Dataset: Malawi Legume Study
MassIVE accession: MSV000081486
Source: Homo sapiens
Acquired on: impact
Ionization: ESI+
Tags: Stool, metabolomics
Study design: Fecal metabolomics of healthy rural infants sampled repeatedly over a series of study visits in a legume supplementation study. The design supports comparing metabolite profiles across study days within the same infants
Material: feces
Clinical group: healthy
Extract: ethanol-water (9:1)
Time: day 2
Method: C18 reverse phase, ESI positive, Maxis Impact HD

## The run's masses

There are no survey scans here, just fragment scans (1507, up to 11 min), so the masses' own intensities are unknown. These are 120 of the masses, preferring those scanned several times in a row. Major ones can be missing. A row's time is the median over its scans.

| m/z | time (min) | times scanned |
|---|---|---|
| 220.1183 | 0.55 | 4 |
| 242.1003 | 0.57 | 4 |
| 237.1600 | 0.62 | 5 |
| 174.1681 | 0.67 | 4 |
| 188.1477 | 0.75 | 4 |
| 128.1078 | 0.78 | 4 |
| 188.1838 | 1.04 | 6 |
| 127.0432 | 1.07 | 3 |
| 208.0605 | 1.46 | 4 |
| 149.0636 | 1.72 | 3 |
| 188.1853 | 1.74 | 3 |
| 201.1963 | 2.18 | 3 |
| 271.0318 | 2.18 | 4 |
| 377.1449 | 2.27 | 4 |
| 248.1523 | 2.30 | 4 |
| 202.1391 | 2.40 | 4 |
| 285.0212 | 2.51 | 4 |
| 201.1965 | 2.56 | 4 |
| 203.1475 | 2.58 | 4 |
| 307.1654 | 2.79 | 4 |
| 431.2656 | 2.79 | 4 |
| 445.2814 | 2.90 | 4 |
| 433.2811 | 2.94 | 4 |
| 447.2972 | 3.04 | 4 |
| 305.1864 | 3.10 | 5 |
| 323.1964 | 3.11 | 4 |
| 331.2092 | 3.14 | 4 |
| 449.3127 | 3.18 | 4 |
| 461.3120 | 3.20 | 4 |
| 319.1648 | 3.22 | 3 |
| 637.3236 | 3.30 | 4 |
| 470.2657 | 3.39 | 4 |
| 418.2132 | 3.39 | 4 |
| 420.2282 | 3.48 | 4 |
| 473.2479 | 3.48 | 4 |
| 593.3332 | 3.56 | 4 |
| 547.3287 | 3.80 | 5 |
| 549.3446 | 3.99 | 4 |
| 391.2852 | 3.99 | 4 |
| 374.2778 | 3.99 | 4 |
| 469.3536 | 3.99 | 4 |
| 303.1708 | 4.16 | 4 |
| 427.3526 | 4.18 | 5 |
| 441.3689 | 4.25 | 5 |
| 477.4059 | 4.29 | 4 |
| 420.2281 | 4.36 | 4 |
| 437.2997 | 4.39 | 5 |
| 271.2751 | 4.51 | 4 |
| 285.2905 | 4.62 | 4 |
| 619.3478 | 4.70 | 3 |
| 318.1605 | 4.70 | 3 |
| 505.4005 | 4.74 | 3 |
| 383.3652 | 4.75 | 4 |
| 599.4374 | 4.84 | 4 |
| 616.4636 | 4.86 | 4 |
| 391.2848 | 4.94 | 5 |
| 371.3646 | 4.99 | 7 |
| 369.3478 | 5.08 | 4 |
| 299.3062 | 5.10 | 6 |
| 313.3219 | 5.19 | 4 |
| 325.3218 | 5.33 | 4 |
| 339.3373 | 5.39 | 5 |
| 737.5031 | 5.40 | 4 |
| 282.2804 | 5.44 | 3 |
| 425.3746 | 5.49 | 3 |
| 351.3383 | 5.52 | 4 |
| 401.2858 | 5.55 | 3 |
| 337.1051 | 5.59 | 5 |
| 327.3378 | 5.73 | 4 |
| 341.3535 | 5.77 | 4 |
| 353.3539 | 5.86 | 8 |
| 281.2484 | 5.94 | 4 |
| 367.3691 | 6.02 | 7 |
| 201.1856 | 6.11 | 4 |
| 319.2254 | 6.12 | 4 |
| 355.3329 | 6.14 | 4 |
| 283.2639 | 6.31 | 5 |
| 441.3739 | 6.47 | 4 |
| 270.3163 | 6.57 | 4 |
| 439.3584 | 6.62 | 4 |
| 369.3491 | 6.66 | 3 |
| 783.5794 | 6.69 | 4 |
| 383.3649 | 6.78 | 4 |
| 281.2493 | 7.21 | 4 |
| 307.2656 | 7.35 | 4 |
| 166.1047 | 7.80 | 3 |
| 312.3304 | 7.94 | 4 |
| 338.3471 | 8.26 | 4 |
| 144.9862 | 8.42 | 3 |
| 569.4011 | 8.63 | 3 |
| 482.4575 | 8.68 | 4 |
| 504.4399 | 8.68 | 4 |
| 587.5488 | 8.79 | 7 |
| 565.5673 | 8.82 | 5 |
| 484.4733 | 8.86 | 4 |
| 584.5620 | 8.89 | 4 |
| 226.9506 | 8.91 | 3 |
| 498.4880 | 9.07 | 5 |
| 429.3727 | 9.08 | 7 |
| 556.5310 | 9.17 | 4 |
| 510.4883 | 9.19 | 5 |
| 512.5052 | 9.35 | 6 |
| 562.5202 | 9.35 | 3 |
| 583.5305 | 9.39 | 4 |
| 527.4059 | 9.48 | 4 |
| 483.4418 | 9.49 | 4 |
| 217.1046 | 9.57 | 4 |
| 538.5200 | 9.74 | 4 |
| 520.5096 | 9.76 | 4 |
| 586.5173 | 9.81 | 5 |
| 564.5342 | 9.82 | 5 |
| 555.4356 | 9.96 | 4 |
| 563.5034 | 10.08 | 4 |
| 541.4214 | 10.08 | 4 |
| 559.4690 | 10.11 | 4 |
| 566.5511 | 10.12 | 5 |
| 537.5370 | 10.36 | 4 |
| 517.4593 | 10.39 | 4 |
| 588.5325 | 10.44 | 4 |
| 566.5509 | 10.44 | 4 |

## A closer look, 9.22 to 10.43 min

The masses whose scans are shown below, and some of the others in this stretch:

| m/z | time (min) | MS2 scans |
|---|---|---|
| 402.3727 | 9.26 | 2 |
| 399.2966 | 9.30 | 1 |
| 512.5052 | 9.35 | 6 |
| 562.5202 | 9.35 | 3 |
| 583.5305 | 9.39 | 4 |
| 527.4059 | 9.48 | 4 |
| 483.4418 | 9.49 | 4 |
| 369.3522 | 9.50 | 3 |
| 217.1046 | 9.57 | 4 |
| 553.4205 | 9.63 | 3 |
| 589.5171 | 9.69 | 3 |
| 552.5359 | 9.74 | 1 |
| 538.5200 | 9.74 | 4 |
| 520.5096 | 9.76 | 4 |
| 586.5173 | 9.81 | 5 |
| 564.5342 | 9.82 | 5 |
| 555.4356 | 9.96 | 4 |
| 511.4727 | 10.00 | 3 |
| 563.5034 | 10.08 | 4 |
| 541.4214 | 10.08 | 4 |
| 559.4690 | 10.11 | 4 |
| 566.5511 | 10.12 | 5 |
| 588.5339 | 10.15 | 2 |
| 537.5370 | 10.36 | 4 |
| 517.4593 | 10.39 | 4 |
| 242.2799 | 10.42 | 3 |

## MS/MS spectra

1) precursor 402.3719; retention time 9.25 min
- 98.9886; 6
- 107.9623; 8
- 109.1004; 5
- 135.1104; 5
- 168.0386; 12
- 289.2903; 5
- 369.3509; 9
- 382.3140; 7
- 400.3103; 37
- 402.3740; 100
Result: Best ion formula, uncertain: C27H48NO+. This scan alone may not settle the call.

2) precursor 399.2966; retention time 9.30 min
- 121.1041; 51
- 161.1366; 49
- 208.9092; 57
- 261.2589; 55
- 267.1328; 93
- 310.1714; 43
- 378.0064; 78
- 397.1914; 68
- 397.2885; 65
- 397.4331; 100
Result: No confident formula. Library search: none.

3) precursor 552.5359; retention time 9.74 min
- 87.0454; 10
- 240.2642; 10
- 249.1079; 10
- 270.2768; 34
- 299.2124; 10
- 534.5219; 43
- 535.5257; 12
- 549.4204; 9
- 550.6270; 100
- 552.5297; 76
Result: No confident formula. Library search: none.

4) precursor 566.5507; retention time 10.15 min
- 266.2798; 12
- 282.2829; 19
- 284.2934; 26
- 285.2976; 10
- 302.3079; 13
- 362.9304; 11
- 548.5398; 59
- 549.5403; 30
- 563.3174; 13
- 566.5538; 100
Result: Likely formula C36H71NO3 ([M+H]+, ion C36H72NO3+).

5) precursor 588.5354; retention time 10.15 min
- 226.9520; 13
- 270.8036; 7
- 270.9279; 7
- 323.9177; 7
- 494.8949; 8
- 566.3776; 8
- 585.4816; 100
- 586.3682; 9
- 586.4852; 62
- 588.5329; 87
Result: Elutes with scan 4, and the two masses fit one molecule, C36H71NO3, as [M+H]+ there and [M+Na]+ here. So this ion is probably C36H71NNaO3+.

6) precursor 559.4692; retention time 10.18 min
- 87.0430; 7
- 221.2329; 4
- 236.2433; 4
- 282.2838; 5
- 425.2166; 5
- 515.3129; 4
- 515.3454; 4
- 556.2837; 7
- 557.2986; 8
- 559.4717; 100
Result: Best ion formula, uncertain: C36H63O4+. This scan alone may not settle the call.

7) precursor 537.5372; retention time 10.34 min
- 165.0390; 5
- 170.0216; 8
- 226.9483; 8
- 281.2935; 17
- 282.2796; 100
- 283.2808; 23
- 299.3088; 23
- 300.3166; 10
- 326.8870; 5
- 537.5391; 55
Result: [M+H]+ of C34H68N2O2; a weak lead is N-[2-(hexadecanoylamino)ethyl]hexadecanamide, CCCCCCCCCCCCCCCC(=O)NCCNC(=O)CCCCCCCCCCCCCCC or something close to it. This scan alone may not settle the call. (p = 0.59).
Peak assignments:
- 282.2796 C18H36NO+
- 537.5391 C34H69N2O2+ (precursor)

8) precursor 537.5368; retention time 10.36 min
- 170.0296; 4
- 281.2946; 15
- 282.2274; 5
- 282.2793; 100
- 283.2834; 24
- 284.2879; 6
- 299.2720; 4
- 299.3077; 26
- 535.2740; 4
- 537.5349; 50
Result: [M+H]+ of C34H68N2O2; a weak lead is N-[2-(hexadecanoylamino)ethyl]hexadecanamide, CCCCCCCCCCCCCCCC(=O)NCCNC(=O)CCCCCCCCCCCCCCC or something close to it. (p = 0.68). Likely class: Fatty Acyls.
Peak assignments:
- 281.2946 C18H37N2+
- 282.2793 C18H36NO+
- 299.3077 C18H39N2O+
- 537.5349 C34H69N2O2+ (precursor)

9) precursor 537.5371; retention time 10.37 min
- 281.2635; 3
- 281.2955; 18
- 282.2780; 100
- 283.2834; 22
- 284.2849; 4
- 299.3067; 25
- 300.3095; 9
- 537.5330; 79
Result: [M+H]+ of C34H68N2O2; a weak lead is N-[2-(hexadecanoylamino)ethyl]hexadecanamide, CCCCCCCCCCCCCCCC(=O)NCCNC(=O)CCCCCCCCCCCCCCC or something close to it. This scan alone may not settle the call. (p = 0.70).
Peak assignments:
- 281.2955 C18H37N2+
- 282.2780 C18H36NO+
- 299.3067 C18H39N2O+
- 537.5330 C34H69N2O2+ (precursor)

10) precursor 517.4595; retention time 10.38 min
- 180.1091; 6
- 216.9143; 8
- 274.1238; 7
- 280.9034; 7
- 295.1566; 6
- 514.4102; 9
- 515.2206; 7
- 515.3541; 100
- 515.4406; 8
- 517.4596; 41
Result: Best ion formula, uncertain: C32H62NaO3+. Another ion of the same compound would help confirm this.

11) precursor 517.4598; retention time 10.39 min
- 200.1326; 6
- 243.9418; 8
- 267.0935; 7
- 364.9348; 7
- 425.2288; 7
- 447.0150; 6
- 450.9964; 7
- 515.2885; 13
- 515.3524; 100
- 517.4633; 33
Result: Best ion formula, uncertain: C32H62NaO3+. Another ion of the same compound would help confirm this. Some main peaks are unassigned, so the spectrum may be mixed.

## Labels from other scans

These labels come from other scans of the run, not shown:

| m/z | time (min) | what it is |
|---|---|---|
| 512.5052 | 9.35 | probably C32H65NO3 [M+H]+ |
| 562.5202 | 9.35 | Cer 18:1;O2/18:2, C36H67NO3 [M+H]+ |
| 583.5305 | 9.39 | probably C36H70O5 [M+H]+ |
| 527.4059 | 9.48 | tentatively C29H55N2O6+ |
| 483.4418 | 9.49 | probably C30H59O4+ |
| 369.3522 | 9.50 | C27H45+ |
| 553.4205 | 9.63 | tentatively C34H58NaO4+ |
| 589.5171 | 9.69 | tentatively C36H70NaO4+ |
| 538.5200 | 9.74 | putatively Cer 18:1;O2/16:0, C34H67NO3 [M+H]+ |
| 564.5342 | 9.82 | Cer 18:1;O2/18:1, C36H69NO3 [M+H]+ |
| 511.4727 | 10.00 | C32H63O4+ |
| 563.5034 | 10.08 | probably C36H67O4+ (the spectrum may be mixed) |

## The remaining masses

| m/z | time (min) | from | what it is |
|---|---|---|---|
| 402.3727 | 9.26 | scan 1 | tentatively C27H48NO+ |
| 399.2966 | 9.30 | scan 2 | unlabelled |
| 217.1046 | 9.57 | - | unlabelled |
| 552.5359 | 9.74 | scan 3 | unlabelled |
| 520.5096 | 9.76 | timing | probably [M+H-H2O]+ of the molecule that gives 538.5200 (putatively Cer 18:1;O2/16:0) |
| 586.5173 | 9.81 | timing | probably [M+Na]+ of the molecule that gives 564.5342 (Cer 18:1;O2/18:1) |
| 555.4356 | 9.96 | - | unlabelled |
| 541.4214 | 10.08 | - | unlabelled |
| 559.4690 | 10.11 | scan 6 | tentatively C36H63O4+ |
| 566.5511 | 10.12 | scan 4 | probably C36H71NO3 [M+H]+ |
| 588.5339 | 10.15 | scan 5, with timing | probably [M+Na]+ of the molecule that gives 566.5511 (C36H71NO3) |
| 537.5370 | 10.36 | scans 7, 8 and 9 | tentatively N-[2-(hexadecanoylamino)ethyl]hexadecanamide or an isomer, C34H68N2O2 [M+H]+, usually a lab contaminant |
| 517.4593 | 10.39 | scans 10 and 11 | tentatively C32H62NaO3+ |
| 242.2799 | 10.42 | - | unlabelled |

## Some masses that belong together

- At 9.74 min, 2 masses probably come from one molecule, putatively Cer 18:1;O2/16:0 (C34H67NO3): 538.5200 [M+H]+ and 520.5096 [M+H-H2O]+.
- At 9.82 min, 2 masses probably come from one molecule, Cer 18:1;O2/18:1 (C36H69NO3): 564.5342 [M+H]+ and 586.5173 [M+Na]+.
- At 10.12 min, 2 masses probably come from one molecule, C36H71NO3: 566.5511 [M+H]+ and 588.5339 [M+Na]+.